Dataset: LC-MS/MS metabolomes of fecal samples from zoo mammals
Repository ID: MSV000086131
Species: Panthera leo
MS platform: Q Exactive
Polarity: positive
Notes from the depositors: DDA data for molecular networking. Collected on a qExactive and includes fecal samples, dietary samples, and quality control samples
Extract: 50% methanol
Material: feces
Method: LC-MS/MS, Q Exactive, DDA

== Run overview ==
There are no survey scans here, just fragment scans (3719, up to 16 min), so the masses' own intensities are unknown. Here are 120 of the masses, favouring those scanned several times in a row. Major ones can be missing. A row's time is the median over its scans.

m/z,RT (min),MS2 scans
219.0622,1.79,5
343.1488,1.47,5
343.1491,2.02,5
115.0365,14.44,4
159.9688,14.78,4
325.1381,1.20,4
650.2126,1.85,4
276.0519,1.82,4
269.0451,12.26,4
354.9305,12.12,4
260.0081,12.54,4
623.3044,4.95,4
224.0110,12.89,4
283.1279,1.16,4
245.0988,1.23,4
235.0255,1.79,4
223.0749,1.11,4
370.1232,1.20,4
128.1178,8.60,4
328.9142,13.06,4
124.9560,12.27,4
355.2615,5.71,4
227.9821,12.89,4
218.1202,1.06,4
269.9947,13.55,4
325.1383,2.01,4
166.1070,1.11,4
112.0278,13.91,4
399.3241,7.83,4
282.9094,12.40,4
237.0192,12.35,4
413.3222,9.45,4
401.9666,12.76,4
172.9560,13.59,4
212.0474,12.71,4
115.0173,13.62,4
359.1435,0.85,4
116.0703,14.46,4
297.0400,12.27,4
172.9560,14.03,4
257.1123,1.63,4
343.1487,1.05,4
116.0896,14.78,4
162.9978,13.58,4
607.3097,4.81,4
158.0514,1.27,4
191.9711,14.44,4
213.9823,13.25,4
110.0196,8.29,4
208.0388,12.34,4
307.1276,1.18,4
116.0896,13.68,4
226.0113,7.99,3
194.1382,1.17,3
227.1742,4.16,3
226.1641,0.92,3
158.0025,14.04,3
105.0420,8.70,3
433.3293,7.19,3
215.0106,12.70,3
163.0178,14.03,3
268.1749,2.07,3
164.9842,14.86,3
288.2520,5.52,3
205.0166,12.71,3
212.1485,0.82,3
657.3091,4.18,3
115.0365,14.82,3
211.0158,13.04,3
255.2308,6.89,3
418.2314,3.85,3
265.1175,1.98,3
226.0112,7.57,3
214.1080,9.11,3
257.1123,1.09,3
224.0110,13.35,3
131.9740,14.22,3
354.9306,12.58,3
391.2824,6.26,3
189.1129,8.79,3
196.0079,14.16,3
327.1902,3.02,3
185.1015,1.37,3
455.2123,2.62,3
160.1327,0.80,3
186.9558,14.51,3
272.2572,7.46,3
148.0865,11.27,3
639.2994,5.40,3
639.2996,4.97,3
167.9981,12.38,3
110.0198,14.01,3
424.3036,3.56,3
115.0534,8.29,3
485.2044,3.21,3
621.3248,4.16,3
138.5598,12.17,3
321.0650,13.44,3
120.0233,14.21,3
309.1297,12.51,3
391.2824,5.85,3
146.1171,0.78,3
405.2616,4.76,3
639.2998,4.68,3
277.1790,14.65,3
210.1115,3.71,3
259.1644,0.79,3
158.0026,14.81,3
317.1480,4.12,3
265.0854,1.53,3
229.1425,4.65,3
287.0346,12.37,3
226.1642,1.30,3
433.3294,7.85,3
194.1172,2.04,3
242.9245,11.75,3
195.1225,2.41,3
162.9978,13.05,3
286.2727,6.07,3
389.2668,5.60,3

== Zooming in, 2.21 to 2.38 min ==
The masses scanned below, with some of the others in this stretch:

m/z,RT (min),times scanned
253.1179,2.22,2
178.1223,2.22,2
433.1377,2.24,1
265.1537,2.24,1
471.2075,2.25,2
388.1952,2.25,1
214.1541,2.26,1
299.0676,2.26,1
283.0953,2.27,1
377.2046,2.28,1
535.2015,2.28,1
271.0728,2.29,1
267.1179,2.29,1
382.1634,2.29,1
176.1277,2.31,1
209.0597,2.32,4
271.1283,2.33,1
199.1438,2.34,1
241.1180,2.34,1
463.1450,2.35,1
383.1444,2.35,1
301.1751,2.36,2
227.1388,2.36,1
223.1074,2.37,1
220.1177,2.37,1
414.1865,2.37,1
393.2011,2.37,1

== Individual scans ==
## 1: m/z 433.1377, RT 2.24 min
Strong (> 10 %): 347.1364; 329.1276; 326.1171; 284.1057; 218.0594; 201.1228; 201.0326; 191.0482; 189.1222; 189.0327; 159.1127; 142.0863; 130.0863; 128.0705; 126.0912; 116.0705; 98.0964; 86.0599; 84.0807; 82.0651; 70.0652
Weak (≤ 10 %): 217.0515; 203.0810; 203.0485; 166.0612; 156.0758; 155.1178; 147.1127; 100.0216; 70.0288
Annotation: Fragments with one fitting formula: 130.0863 C6H12NO2+, 128.0705 C6H10NO2+, 126.0912 C7H12NO+, 84.0807 C5H10N+, 70.0652 C4H8N+. Commonly read as 84.0807 (lysine or pipecolate immonium), 70.0652 (proline immonium), though other structures fit.

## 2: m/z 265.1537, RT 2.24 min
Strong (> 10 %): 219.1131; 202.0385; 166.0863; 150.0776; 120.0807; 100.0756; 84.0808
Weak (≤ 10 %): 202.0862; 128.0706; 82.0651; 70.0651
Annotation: Peaks explained: 166.0863 C9H12NO2+, 120.0807 C8H10N+, 100.0756 C5H10NO+. Likely formula C14H20N2O3 ([M+H]+, ion C14H21N2O3+). Estimated probability 0.92.
Possible structures for C14H20N2O3 [M+H]+ (probability): 2-[(4-amino-2-methylbutanoyl)amino]-3-phenylpropanoic acid, CC(CCN)C(=O)NC(Cc1ccccc1)C(=O)O 6% | 2-(5-aminopentanoylamino)-3-phenylpropanoic acid, NCCCCC(=O)NC(Cc1ccccc1)C(=O)O 5% | other 89%

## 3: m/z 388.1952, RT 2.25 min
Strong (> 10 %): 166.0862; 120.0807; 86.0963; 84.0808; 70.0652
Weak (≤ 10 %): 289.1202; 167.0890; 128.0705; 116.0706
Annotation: Fragments with one fitting formula: 120.0807 C8H10N+, 116.0706 C5H10NO2+, 86.0963 C5H12N+, 84.0808 C5H10N+, 70.0652 C4H8N+. Commonly read as 120.0807 (phenylalanine immonium), 86.0963 (leucine or isoleucine immonium), 84.0808 (lysine or pipecolate immonium), though other structures fit. Candidate ion formulas, none certain: C18H30NO8+ 0.68.

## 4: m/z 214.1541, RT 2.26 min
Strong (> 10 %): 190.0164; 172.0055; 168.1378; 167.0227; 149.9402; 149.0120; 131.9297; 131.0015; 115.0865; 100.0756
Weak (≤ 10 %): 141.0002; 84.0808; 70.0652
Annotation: Ion formula probably C10H20N3O2+.

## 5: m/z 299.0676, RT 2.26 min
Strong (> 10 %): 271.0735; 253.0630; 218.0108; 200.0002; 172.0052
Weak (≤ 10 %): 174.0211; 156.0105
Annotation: Probably not a sample metabolite as such: iron adduct ion, FeC11H19N2O4+. Estimated probability 0.75.

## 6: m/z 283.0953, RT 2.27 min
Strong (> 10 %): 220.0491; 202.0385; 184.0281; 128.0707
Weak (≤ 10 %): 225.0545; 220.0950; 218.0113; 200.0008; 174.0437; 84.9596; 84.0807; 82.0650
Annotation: Probably not a sample metabolite as such: calcium adduct ion, CaC11H19N2O4+. Estimated probability 0.77.

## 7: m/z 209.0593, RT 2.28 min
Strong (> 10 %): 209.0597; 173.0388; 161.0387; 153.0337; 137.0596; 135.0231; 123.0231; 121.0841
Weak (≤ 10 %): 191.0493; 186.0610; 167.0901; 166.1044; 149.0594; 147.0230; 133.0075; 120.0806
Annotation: Probably not a sample metabolite as such: calcium adduct ion, CaC8H13N2O2+. A better scan would help confirm this. Estimated probability 0.81.

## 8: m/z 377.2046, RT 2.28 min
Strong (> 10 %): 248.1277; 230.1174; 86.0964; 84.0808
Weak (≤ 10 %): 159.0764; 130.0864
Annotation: Fragments with one fitting formula: 159.0764 C6H11N2O3+, 130.0864 C6H12NO2+, 86.0964 C5H12N+, 84.0808 C5H10N+. Commonly read as 86.0964 (leucine or isoleucine immonium), 84.0808 (lysine or pipecolate immonium), though other structures fit. Candidate ion formulas, none certain: C20H29N2O5+ 0.32.

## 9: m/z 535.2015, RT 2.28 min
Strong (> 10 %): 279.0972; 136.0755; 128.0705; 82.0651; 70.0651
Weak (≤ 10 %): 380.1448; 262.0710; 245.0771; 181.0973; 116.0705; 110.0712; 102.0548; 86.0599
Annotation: Fragments with one fitting formula: 136.0755 C8H10NO+, 128.0705 C6H10NO2+, 102.0548 C4H8NO2+, 82.0651 C5H8N+, 70.0651 C4H8N+. Commonly read as 136.0755 (tyrosine immonium), 70.0651 (proline immonium), though other structures fit. Candidate ion formulas, none certain: C24H31N4O10+ 0.26.

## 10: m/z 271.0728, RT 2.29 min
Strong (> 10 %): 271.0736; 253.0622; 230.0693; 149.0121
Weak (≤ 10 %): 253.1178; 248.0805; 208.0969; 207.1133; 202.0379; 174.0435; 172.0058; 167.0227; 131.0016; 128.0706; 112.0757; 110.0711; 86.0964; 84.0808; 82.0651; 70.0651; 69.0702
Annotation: Mass differences fit H2O to 253.0622. Fragments with one fitting formula: 128.0706 C6H10NO2+, 112.0757 C6H10NO+, 84.0808 C5H10N+, 82.0651 C5H8N+, 70.0651 C4H8N+. Commonly read as 84.0808 (lysine or pipecolate immonium), 70.0651 (proline immonium), though other structures fit.

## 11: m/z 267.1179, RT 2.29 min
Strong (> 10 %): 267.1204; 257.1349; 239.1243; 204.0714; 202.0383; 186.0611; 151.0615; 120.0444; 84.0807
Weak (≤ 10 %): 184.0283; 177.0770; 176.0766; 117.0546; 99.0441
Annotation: Mass differences fit CO to 239.1243. Fragments with one fitting formula: 117.0546 C5H9O3+, 99.0441 C5H7O2+, 84.0807 C5H10N+.

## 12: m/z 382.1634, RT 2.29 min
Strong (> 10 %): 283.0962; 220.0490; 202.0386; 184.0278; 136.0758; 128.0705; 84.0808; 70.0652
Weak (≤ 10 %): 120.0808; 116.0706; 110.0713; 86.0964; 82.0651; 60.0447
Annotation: Fragments with one fitting formula: 136.0758 C8H10NO+, 128.0705 C6H10NO2+, 116.0706 C5H10NO2+, 84.0808 C5H10N+, 70.0652 C4H8N+. Commonly read as 70.0652 (proline immonium), though other structures fit.

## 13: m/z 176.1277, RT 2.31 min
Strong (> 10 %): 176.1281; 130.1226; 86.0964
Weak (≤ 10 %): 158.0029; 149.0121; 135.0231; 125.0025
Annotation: Mass differences fit CH2O2 to 130.1226. Assigned ions: 130.1226 C7H16NO+, 86.0964 C5H12N+. Likely formula C8H17NO3 ([M+H]+, ion C8H18NO3+). Estimated probability 0.77.
Possible structures for C8H17NO3 [M+H]+ (probability): 2-hydroxyethyl 2-amino-4-methylpentanoate, CC(C)CC(N)C(=O)OCCO 40% | CCC(C)C(N)C(=O)OCCO (in silico) 6% | other 54%

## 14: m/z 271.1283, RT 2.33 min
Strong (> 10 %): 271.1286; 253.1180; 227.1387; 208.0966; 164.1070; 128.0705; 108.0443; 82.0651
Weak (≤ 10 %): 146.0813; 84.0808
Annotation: Mass differences fit H2O to 253.1180, CO2 to 227.1387. Candidate ion formulas, none certain: C12H19N2O5+ 0.89. The first would be C12H18N2O5 as [M+H]+. Assuming C12H19N2O5+: fragment formulas: 253.1180 C12H17N2O4+, 227.1387 C11H19N2O3+, 208.0966 C11H14NO3+, 164.1070 C10H14NO+.

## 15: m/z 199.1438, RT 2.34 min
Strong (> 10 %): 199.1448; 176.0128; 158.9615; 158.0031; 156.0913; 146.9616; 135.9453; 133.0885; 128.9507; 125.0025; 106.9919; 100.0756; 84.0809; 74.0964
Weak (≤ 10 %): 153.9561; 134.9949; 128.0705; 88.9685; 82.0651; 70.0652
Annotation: Composition C10H19N2O2+; not identified further. Much of the strong signal is not assigned to this ion.

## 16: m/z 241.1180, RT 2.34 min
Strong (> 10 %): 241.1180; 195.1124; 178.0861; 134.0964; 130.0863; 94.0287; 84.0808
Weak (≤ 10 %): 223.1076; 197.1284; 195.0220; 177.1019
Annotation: Mass differences fit CH2O2 to 195.1124. Ion formula probably C11H17N2O4+. This ion alone may not settle the call. Estimated probability 0.72.

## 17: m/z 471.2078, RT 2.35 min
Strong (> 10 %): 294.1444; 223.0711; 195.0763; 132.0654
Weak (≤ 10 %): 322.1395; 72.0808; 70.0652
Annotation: Fragments with one fitting formula: 132.0654 C5H10NO3+, 70.0652 C4H8N+.

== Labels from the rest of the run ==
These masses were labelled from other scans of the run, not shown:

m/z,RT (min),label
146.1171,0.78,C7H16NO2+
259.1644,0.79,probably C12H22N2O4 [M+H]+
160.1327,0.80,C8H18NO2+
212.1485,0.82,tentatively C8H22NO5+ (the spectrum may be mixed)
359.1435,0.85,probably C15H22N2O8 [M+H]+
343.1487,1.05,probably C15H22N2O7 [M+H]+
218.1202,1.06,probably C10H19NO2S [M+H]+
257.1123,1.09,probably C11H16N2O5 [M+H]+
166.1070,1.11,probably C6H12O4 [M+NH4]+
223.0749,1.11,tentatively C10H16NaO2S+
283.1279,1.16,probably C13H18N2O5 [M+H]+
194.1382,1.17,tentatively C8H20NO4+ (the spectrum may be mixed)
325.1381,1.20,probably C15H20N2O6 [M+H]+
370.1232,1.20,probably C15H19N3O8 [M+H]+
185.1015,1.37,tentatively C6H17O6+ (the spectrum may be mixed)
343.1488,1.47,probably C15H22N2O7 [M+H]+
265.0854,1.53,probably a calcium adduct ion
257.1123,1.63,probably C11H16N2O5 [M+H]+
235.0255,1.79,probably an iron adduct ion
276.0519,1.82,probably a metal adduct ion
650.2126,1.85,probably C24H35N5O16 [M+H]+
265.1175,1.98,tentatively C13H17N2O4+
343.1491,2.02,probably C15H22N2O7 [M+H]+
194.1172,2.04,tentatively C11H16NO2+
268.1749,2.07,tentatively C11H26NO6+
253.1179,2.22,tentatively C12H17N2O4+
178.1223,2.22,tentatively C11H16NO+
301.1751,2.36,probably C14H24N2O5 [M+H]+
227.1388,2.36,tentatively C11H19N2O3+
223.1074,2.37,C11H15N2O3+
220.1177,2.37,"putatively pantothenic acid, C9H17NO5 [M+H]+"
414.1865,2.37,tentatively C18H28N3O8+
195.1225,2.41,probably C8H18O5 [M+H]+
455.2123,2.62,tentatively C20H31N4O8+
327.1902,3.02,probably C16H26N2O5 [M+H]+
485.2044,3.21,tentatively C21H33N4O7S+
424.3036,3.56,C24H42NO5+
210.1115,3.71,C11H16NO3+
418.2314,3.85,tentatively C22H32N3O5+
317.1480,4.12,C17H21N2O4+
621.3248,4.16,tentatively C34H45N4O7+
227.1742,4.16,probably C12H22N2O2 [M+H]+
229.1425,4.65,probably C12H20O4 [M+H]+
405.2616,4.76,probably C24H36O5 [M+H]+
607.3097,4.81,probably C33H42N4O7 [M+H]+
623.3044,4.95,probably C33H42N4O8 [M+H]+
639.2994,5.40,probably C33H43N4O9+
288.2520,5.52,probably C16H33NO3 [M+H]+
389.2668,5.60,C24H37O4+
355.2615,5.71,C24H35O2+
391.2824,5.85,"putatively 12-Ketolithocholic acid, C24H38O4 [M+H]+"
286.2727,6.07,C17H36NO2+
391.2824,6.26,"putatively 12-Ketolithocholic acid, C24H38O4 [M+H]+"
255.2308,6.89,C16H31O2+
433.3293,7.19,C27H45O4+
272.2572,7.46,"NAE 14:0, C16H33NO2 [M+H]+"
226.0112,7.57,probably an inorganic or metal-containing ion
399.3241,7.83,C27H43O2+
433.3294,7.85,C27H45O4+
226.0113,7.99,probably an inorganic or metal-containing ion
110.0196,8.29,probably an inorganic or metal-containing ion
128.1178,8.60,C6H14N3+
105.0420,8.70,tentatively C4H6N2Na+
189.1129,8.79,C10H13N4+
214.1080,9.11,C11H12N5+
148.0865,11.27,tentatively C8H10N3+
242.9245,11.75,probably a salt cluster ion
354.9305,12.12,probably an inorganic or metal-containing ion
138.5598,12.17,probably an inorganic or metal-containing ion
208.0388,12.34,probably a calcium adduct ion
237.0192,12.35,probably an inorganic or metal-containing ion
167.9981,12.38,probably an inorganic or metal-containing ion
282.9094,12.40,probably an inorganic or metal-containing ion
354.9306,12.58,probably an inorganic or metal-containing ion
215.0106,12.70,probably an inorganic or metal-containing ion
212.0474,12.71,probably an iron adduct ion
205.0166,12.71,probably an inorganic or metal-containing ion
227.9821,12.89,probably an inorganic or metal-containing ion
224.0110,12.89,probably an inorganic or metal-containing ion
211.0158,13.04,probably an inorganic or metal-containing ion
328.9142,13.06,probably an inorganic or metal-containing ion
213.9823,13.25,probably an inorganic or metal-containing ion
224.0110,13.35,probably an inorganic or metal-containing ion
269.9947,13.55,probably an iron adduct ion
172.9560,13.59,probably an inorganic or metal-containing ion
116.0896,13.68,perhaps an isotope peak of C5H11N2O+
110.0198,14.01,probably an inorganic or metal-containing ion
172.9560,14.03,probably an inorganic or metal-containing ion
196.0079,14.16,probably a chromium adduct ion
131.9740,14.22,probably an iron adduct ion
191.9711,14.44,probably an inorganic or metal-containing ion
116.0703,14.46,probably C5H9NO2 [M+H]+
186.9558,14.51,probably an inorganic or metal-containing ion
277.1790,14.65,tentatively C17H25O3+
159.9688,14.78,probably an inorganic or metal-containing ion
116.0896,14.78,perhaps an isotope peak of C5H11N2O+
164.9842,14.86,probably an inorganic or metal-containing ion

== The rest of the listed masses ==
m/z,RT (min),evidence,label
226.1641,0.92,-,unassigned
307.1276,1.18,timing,probably [M+H-H2O]+ of the molecule that gives 325.1381 (C15H20N2O6)
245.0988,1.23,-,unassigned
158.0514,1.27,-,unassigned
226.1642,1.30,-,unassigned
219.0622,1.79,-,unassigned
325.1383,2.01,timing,probably [M+H-H2O]+ of the molecule that gives 343.1491 (C15H22N2O7)
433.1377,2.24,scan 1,unassigned
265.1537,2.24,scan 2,probably C14H20N2O3 [M+H]+
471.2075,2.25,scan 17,unassigned
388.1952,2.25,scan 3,unassigned
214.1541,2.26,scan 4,tentatively C10H20N3O2+
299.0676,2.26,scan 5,probably an iron adduct ion
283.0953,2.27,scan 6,probably a calcium adduct ion
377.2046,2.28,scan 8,unassigned
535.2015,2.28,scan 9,unassigned
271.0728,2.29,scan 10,unassigned
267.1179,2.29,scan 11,unassigned
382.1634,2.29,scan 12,unassigned
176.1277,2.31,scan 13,probably C8H17NO3 [M+H]+
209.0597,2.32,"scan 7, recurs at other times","probably a calcium adduct ion (perhaps background, or a peak's tail)"
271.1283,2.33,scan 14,unassigned
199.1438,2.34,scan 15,probably C10H19N2O2+ (the spectrum may be mixed)
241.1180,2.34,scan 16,tentatively C11H17N2O4+
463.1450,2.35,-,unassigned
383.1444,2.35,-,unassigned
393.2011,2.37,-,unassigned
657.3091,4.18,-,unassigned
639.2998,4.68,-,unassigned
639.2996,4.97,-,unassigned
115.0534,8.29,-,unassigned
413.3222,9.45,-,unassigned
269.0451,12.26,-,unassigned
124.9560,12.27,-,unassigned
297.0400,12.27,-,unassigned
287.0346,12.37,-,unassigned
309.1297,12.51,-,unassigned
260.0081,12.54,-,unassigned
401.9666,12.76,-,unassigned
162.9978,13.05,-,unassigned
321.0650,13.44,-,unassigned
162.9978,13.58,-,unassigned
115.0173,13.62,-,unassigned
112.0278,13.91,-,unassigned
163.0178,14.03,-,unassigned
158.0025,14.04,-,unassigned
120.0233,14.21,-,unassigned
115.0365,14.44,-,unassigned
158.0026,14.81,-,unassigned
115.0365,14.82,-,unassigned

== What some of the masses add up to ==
- At 1.20 min, 2 masses probably come from one molecule, C15H20N2O6: 325.1381 [M+H]+ and 307.1276 [M+H-H2O]+.
- At 2.02 min, 2 masses probably come from one molecule, C15H22N2O7: 343.1491 [M+H]+ and 325.1383 [M+H-H2O]+.